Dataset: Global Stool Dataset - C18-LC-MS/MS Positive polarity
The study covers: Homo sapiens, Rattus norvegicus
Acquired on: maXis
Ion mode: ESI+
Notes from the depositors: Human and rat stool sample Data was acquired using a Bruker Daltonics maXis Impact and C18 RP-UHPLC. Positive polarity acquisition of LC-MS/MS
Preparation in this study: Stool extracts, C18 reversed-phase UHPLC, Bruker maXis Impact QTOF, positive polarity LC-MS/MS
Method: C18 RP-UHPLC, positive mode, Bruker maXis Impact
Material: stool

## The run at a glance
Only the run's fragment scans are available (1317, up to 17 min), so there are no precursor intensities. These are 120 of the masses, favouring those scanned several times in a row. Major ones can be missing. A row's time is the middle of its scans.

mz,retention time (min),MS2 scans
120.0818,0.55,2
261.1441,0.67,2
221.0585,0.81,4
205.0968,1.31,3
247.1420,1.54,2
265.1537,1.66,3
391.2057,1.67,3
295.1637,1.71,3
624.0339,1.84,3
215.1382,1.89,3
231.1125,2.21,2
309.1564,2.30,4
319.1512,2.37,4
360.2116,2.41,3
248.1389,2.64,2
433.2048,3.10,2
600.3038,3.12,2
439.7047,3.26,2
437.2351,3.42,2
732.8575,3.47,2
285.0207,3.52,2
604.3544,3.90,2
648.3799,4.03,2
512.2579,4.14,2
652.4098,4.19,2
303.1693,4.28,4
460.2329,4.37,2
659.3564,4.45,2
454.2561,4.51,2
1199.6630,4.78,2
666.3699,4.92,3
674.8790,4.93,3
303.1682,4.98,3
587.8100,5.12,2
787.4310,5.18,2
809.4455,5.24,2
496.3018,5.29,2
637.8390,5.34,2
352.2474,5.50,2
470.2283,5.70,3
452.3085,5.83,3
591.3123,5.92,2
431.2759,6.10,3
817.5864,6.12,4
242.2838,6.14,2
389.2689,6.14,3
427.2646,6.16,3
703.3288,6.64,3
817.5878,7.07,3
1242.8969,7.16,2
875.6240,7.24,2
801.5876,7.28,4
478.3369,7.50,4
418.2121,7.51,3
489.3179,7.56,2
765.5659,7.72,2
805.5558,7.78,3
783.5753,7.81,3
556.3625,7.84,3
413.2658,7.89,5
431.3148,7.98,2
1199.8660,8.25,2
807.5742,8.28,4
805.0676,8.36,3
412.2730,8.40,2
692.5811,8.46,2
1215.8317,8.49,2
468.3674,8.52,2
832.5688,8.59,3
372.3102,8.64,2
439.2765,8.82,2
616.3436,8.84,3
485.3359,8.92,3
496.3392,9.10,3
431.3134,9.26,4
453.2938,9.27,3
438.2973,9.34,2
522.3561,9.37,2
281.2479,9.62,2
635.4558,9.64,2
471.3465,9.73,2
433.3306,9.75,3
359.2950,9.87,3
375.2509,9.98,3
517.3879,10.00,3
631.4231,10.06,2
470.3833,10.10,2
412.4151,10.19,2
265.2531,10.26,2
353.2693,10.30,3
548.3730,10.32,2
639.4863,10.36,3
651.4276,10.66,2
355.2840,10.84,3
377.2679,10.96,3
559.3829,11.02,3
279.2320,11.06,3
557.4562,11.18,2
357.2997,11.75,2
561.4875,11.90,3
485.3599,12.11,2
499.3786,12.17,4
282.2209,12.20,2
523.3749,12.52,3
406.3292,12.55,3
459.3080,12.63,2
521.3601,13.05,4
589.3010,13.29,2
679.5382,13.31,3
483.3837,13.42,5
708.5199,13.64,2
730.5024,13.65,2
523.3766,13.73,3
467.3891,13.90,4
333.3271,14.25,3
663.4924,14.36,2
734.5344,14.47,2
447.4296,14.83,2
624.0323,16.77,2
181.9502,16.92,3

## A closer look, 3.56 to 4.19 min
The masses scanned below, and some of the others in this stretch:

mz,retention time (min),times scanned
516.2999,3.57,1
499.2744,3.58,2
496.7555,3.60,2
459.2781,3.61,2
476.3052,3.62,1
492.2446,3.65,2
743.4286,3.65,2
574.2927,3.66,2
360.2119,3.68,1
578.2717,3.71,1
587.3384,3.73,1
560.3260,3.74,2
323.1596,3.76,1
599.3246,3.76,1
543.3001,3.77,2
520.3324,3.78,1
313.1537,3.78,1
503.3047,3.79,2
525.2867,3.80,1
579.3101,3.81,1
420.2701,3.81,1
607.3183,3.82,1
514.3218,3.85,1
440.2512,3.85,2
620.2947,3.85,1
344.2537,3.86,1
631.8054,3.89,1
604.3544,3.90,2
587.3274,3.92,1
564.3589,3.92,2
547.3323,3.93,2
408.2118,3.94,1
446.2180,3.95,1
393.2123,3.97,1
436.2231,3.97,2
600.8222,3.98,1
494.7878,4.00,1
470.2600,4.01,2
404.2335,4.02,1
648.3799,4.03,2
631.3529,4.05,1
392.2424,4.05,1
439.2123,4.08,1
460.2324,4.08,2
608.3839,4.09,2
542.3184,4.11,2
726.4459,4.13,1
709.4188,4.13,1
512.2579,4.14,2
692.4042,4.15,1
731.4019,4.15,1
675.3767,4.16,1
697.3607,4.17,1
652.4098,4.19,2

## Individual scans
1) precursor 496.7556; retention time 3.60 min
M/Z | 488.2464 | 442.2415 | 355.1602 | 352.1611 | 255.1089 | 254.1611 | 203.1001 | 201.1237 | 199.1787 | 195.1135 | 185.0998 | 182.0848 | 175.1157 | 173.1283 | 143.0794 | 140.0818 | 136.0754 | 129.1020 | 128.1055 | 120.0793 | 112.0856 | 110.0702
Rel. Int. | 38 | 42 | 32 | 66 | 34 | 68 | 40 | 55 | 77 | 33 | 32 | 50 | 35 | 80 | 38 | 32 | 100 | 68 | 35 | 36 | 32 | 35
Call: Fragments with one fitting formula: 136.0754 C8H10NO+, 129.1020 C6H13N2O+, 110.0702 C5H8N3+. No confident formula. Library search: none.

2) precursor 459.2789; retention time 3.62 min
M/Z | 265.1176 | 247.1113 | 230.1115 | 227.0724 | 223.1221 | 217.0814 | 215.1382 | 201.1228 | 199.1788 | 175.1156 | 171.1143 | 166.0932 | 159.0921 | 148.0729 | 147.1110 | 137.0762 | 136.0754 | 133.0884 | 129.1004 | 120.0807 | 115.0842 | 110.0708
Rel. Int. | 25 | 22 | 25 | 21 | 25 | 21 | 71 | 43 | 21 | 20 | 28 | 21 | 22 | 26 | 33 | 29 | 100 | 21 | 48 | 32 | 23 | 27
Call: Fragments with one fitting formula: 120.0807 C8H10N+, 110.0708 C5H8N3+. No confident formula. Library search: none.

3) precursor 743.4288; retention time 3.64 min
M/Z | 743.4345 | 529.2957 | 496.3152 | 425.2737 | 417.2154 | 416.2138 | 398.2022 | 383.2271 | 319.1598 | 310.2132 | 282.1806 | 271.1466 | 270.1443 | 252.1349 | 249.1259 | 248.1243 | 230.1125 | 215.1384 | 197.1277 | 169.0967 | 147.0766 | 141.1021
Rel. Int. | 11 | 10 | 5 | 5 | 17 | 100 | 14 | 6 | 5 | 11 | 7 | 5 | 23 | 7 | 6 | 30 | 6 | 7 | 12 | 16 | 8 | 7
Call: C33H59N8O11+; most likely C33H58N8O11 as [M+H]+. No structure assigned. Class: Polypeptides.
Peak assignments:
743.4345 = C33H59N8O11+ (precursor)
319.1598 = C12H23N4O6+
282.1806 = C14H24N3O3+
230.1125 = C9H16N3O4+
215.1384 = C10H19N2O3+
197.1277 = C10H17N2O2+
169.0967 = C8H13N2O2+
147.0766 = C5H11N2O3+
141.1021 = C7H13N2O+

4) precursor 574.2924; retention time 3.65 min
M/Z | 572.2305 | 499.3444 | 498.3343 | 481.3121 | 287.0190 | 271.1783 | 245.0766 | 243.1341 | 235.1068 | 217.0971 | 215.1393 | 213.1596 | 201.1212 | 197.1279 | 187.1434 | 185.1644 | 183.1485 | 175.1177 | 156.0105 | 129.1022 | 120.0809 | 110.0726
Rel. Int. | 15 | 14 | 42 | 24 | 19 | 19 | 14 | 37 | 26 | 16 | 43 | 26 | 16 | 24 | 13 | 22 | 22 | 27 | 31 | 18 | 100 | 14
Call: Fragments with one fitting formula: 129.1022 C6H13N2O+, 120.0809 C8H10N+. No confident formula. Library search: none.

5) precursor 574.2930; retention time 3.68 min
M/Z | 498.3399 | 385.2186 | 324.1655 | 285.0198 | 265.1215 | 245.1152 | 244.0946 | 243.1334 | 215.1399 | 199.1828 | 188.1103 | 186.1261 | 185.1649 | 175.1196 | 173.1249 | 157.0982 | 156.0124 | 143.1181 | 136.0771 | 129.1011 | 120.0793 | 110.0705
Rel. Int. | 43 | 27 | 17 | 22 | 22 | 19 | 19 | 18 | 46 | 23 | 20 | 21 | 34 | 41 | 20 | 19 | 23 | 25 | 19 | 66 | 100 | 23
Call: Fragments with one fitting formula: 143.1181 C7H15N2O+, 110.0705 C5H8N3+. No confident formula. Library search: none.

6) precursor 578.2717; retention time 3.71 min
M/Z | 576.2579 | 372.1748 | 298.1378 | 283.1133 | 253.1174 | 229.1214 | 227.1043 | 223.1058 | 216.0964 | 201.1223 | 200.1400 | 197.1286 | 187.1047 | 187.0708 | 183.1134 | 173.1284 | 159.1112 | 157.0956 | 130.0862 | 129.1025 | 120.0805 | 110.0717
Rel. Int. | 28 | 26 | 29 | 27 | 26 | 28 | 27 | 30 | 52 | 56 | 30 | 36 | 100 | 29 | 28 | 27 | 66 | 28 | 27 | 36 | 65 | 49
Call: Fragments with one fitting formula: 130.0862 C6H12NO2+, 129.1025 C6H13N2O+, 120.0805 C8H10N+. No confident formula. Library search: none.

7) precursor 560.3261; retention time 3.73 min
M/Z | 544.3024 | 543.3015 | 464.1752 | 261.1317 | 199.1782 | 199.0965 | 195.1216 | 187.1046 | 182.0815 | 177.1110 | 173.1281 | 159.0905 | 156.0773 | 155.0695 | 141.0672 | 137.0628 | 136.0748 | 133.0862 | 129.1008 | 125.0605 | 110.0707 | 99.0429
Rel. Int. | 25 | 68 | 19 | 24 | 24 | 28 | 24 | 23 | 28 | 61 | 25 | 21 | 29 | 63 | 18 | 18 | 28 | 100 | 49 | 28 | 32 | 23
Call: Composition C24H50NO13+; not identified further. A better scan would help confirm this.
Peak assignments:
543.3015 = C24H47O13+ (NH3 lost)
261.1317 = C12H21O6+
199.0965 = C10H15O4+
195.1216 = C8H19O5+
182.0815 = C9H12NO3+
177.1110 = C8H17O4+
155.0695 = C8H11O3+
133.0862 = C6H13O3+
99.0429 = C5H7O2+

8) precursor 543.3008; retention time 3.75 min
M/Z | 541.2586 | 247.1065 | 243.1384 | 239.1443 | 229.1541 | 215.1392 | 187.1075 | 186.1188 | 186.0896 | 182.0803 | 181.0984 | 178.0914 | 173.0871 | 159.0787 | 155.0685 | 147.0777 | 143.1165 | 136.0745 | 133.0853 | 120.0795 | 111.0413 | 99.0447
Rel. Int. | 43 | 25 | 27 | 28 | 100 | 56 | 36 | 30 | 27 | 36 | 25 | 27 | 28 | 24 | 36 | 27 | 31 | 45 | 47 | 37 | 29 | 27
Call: No confident formula. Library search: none.

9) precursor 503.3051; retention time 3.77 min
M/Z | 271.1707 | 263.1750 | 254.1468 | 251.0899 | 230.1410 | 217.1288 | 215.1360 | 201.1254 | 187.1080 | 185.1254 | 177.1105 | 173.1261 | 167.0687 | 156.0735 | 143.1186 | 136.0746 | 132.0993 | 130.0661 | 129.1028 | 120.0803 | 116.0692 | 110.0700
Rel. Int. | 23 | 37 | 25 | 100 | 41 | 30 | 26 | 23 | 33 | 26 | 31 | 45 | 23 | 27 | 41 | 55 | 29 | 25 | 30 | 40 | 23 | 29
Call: Fragments with one fitting formula: 129.1028 C6H13N2O+, 120.0803 C8H10N+. No confident formula. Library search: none.

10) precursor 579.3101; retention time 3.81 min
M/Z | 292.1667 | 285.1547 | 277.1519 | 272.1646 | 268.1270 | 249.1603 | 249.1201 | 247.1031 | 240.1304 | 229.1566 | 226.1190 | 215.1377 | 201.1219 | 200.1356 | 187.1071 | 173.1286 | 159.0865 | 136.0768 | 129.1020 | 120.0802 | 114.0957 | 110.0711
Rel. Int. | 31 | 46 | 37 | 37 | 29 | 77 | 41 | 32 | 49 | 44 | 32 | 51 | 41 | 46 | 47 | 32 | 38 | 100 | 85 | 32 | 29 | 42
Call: Fragments with one fitting formula: 129.1020 C6H13N2O+, 120.0802 C8H10N+. No confident formula. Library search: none.

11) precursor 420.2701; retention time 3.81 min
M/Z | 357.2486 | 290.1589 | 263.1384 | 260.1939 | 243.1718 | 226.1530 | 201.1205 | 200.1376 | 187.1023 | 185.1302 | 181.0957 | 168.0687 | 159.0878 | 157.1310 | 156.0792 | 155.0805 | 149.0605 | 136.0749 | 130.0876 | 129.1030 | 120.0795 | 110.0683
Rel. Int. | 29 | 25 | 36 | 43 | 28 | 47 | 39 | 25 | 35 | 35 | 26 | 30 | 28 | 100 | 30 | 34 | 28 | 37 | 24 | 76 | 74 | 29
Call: No confident formula. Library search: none.

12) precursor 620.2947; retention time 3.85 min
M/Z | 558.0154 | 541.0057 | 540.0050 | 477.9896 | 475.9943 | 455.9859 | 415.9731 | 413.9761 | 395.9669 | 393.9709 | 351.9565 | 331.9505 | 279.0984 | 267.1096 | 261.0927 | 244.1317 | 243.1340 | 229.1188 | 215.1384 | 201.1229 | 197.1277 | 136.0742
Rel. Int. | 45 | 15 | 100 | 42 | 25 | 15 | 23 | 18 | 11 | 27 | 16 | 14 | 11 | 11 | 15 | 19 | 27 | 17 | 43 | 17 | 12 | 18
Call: No confident formula. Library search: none.

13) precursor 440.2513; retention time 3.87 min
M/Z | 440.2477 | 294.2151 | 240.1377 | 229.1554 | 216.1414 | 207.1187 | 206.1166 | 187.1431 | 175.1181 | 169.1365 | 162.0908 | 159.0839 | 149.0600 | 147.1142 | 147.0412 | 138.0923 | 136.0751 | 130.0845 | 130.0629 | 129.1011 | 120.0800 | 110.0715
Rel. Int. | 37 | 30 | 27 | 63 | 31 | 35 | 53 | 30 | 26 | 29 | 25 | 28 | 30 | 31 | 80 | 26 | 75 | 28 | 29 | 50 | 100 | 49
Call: Best ion formula, uncertain: C25H34N3O4+. A better scan would help confirm this.
Peak assignments:
240.1377 = C16H18NO+
206.1166 = C12H16NO2+
187.1431 = C9H19N2O2+
162.0908 = C10H12NO+
149.0600 = C9H9O2+
136.0751 = C8H10NO+
129.1011 = C6H13N2O+
120.0800 = C8H10N+
110.0715 = C5H8N3+

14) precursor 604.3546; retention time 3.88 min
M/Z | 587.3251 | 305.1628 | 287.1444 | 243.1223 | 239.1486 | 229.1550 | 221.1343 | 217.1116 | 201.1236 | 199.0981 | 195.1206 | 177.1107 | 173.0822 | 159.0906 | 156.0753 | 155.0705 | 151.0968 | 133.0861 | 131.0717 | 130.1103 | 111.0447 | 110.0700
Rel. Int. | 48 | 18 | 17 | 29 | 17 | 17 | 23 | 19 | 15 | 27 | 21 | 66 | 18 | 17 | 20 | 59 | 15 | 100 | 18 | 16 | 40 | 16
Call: Best ion formula, uncertain: C26H54NO14+.
Peak assignments:
587.3251 = C26H51O14+ (NH3 lost)
305.1628 = C17H23NO4+•
243.1223 = C12H19O5+
239.1486 = C10H23O6+
199.0981 = C13H13NO+•
177.1107 = C8H17O4+
173.0822 = C11H11NO+•
155.0705 = C8H11O3+
151.0968 = C6H15O4+
133.0861 = C6H13O3+
111.0447 = C6H7O2+

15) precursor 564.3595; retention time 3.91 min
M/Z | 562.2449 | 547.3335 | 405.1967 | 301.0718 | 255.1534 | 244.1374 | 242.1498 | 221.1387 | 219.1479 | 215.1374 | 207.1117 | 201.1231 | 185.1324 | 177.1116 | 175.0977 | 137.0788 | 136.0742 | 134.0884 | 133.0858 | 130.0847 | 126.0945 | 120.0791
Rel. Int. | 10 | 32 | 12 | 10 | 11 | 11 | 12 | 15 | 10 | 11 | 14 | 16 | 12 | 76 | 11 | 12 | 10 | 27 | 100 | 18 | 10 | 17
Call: [M+NH4]+ of C24H50O13, probably dodecaethylene glycol, OCCOCCOCCOCCOCCOCCOCCOCCOCCOCCOCCOCCO. Class: Organooxygen compounds.
Peak assignments:
547.3335 = C24H51O13+ (NH3 lost)
405.1967 = C15H33O12+
221.1387 = C10H21O5+ (piece *CCOCCOCCOCCOCCO)
185.1324 = C14H17+
177.1116 = C8H17O4+ (piece *CCOCCOCCOCCO)
133.0858 = C6H13O3+ (piece *CCOCCOCCO)
Chance of each structure for C24H50O13 [M+NH4]+:
dodecaethylene glycol, OCCOCCOCCOCCOCCOCCOCCOCCOCCOCCOCCOCCO (0.81)
other (0.19)

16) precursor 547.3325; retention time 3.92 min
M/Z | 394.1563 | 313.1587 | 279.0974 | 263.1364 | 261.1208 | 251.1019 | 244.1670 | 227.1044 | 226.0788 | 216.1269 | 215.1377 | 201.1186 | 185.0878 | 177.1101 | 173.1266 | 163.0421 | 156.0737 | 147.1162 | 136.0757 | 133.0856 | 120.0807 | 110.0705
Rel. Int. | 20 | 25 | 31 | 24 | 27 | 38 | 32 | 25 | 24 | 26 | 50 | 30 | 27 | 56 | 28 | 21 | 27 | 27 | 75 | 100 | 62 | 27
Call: Elutes with scan 15, and the two masses fit one molecule, C24H50O13, as [M+NH4]+ there and [M+H]+ here. From this scan alone: Fragments with one fitting formula: 147.1162 C11H15+, 136.0757 C8H10NO+, 133.0856 C6H13O3+, 120.0807 C8H10N+, 110.0705 C5H8N3+. No confident formula. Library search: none.

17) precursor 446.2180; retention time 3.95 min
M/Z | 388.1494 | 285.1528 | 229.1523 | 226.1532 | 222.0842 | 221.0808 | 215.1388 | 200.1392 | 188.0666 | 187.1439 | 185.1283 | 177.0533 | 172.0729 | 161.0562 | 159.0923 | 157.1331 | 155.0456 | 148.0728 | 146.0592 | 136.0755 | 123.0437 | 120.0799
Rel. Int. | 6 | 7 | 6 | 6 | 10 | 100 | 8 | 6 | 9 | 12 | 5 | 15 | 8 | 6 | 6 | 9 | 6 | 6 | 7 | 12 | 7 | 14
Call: Fragments with one fitting formula: 136.0755 C8H10NO+, 120.0799 C8H10N+. No confident formula. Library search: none.

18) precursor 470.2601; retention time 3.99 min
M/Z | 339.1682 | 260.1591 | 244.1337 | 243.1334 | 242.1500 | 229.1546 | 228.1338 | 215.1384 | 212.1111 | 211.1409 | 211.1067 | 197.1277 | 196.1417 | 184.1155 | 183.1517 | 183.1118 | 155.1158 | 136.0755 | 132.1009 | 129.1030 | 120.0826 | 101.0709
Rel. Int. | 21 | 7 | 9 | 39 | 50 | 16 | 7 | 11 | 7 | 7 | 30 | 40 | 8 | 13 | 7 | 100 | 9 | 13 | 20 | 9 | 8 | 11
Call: C21H36N5O7+; most likely C21H35N5O7 as [M+H]+. No structure assigned.
Peak assignments:
260.1591 = C11H22N3O4+
244.1337 = C15H18NO2+
243.1334 = C11H19N2O4+
242.1500 = C11H20N3O3+
229.1546 = C11H21N2O3+
228.1338 = C10H18N3O3+
215.1384 = C10H19N2O3+
211.1067 = C10H15N2O3+
197.1277 = C10H17N2O2+
183.1118 = C9H15N2O2+
136.0755 = C8H10NO+
132.1009 = C6H14NO2+
101.0709 = C4H9N2O+
Chance of each structure for C21H35N5O7 [M+H]+:
CC(C)CC(NC(=O)C(CCC(N)=O)NC(=O)C(NC(=O)C1CCC(=O)N1)C(C)C)C(=O)O (in silico) (0.08)
CCC(C)C(NC(=O)C(CCC(N)=O)NC(=O)C(NC(=O)C1CCC(=O)N1)C(C)C)C(=O)O (in silico) (0.07)
other (0.85)

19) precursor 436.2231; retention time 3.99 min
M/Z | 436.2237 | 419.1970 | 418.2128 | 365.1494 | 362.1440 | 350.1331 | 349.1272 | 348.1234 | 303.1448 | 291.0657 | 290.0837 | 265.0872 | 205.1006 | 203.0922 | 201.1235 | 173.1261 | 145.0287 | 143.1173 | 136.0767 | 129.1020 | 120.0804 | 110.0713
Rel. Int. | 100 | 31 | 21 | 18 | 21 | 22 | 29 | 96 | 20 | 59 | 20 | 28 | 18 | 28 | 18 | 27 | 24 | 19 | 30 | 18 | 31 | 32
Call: Best ion formula, uncertain: C25H30N3O4+.
Peak assignments:
436.2237 = C25H30N3O4+ (precursor)
419.1970 = C25H27N2O4+ (NH3 lost)
418.2128 = C25H28N3O3+ (H2O lost)
365.1494 = C21H21N2O4+ (C4H9N lost)
348.1234 = C21H18NO4+ (C4H12N2 lost)
303.1448 = C17H21NO4+•
291.0657 = C18H11O4+
205.1006 = C16H13+
201.1235 = C9H17N2O3+
145.0287 = C9H5O2+
143.1173 = C7H15N2O+
129.1020 = C6H13N2O+
120.0804 = C8H10N+
110.0713 = C5H8N3+
Chance of each structure for C25H29N3O4 [M+H]+:
Milveterol, O=CNc1cc(C(O)CNCCc2ccc(NCC(O)c3ccccc3)cc2)ccc1O (0.27)
other (0.73)

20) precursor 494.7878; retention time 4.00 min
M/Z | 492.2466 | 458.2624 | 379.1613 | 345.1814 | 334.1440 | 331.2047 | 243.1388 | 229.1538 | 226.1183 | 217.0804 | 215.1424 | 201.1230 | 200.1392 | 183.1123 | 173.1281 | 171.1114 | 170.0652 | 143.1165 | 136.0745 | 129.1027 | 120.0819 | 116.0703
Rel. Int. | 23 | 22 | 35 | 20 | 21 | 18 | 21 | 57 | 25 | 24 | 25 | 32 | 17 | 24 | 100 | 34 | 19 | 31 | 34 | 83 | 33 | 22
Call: Fragments with one fitting formula: 129.1027 C6H13N2O+, 116.0703 C5H10NO2+. No confident formula. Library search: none.

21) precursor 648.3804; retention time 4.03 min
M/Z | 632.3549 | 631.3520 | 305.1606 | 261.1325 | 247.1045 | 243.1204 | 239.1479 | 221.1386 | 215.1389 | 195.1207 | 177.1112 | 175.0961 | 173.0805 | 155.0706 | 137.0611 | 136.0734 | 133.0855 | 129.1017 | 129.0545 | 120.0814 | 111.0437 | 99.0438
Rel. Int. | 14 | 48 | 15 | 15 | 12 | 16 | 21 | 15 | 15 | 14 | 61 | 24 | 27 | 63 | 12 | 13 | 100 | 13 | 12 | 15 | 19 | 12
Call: C28H58NO15+; most likely C28H54O15 as [M+NH4]+. No structure assigned.
Peak assignments:
631.3520 = C28H55O15+ (NH3 lost)
305.1606 = C17H23NO4+•
261.1325 = C12H21O6+
239.1479 = C10H23O6+
221.1386 = C10H21O5+
177.1112 = C8H17O4+
175.0961 = C8H15O4+
173.0805 = C8H13O4+
155.0706 = C8H11O3+
133.0855 = C6H13O3+
129.0545 = C6H9O3+
111.0437 = C6H7O2+
99.0438 = C5H7O2+
Chance of each structure for C28H54O15 [M+NH4]+:
OCCOCCOCCOCCOCCOCCOC1COC2C(OCCOCCOCCOCCOCCO)COC12 (in silico) (0.08)
O=C(O)CCCCC(=O)OCCOCCOCCOCCOCCOCCOCCOCCOCCOCCOCCO (0.05)
other (0.87)

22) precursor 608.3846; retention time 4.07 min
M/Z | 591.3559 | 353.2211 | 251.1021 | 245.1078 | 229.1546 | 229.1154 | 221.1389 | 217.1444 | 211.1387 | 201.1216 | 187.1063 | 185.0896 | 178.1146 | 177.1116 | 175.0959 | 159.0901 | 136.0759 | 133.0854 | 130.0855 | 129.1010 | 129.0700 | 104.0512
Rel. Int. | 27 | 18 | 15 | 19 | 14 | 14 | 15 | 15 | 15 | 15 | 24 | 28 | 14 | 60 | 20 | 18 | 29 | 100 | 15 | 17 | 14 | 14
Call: Composition C26H58NO14+; not identified further. A better scan would help confirm this.

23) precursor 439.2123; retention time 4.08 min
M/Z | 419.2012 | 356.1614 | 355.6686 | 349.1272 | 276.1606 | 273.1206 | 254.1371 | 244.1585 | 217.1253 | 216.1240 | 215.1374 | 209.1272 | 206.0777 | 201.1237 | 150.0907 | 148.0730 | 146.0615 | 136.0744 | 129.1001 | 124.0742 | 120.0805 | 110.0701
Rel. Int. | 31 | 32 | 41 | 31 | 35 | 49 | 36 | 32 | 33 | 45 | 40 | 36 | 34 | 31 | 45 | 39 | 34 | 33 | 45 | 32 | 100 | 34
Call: Fragments with one fitting formula: 120.0805 C8H10N+, 110.0701 C5H8N3+. No confident formula. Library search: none.

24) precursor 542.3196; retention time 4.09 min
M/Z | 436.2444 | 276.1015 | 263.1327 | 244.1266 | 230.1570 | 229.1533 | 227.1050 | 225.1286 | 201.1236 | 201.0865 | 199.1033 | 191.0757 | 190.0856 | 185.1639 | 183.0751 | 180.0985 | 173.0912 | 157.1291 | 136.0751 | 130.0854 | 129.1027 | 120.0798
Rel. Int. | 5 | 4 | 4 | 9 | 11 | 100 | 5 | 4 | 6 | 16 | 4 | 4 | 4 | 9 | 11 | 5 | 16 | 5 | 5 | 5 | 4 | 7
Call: C25H44N5O8+; most likely C25H43N5O8 as [M+H]+. No structure assigned. Class: Polypeptides. A better scan would help confirm this.
Peak assignments:
436.2444 = C22H34N3O6+
229.1533 = C11H21N2O3+
201.1236 = C9H17N2O3+
201.0865 = C8H13N2O4+
199.1033 = C4H15N4O5+
190.0856 = C11H12NO2+
185.1639 = C10H21N2O+
183.0751 = C8H11N2O3+
173.0912 = C7H13N2O3+
136.0751 = C8H10NO+
130.0854 = C6H12NO2+
129.1027 = C6H13N2O+
120.0798 = C8H10N+

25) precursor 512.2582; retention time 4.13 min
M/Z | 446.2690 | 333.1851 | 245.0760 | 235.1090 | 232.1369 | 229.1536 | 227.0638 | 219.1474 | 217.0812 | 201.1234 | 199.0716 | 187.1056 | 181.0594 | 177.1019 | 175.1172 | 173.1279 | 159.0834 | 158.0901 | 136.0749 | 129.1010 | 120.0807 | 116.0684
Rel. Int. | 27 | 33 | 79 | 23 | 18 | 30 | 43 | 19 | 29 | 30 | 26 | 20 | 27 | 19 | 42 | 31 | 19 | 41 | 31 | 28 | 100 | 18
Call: Fragments with one fitting formula: 120.0807 C8H10N+. No confident formula. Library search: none.

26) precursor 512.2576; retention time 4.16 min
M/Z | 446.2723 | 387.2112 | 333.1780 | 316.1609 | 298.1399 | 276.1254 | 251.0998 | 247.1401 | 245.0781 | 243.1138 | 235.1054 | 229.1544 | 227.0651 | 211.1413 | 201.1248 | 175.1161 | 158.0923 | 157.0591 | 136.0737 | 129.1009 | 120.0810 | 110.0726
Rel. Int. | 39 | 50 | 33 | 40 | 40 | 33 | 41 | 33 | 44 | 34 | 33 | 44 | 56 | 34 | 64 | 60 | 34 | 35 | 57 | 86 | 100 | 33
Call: Fragments with one fitting formula: 120.0810 C8H10N+. No confident formula. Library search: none.

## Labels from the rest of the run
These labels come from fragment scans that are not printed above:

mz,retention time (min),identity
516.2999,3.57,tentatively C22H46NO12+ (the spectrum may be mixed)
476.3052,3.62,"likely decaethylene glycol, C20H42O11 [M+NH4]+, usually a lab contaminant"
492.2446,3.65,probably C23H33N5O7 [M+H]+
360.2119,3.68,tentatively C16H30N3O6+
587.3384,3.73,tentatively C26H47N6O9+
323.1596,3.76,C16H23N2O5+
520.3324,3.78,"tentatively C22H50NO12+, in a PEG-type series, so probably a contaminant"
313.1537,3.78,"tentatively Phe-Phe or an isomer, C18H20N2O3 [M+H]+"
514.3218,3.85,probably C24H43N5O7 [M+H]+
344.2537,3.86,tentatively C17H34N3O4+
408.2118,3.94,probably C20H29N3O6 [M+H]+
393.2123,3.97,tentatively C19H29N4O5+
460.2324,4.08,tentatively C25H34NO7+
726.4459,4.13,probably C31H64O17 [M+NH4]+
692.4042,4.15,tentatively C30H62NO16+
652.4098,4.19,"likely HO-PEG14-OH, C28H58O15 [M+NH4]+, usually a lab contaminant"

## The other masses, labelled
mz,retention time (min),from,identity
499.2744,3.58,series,"likely a PEG-type polymer or detergent, one of a series with steps of C2H4O"
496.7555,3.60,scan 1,unknown
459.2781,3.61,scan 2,unknown
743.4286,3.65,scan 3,probably C33H58N8O11 [M+H]+
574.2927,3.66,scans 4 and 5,unknown
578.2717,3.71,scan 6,unknown
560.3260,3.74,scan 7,probably C24H50NO13+
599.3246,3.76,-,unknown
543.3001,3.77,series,"likely a PEG-type polymer or detergent, one of a series with steps of C2H4O"
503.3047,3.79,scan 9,unknown
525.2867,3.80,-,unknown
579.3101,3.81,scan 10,unknown
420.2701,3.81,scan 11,unknown
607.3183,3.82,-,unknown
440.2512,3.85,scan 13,tentatively C25H34N3O4+
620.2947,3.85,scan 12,unknown
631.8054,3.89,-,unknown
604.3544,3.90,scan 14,tentatively C26H54NO14+
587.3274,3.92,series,"likely a PEG-type polymer or detergent, one of a series with steps of C2H4O"
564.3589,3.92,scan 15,"likely dodecaethylene glycol, C24H50O13 [M+NH4]+, usually a lab contaminant"
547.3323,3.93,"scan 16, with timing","probably [M+H]+ of the molecule that gives 564.3589 (likely dodecaethylene glycol), usually a lab contaminant"
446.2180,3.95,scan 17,unknown
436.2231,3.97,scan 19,tentatively C25H30N3O4+
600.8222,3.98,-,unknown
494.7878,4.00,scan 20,unknown
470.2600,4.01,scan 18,probably C21H35N5O7 [M+H]+
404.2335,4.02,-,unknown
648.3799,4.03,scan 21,probably C28H54O15 [M+NH4]+
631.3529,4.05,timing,probably [M+H]+ of the molecule that gives 648.3799 (C28H54O15)
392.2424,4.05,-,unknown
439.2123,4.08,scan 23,unknown
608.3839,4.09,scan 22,"probably C26H58NO14+, in a PEG-type series, so probably a contaminant"
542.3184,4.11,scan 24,probably C25H43N5O8 [M+H]+
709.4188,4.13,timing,probably [M+H]+ of the molecule that gives 726.4459 (C31H64O17)
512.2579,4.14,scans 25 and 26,unknown
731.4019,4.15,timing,probably [M+Na]+ of the molecule that gives 726.4459 (C31H64O17)
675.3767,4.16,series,"likely a PEG-type polymer or detergent, one of a series with steps of C2H4O"
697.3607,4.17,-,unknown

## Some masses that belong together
- At 3.92 min, 2 masses probably come from one molecule, likely dodecaethylene glycol (C24H50O13), usually a lab contaminant: 564.3589 [M+NH4]+ and 547.3323 [M+H]+.
- At 4.03 min, 2 masses probably come from one molecule, C28H54O15: 648.3799 [M+NH4]+ and 631.3529 [M+H]+.
- At 4.13 min, 3 masses probably come from one molecule, C31H64O17: 726.4459 [M+NH4]+, 709.4188 [M+H]+ and 731.4019 [M+Na]+.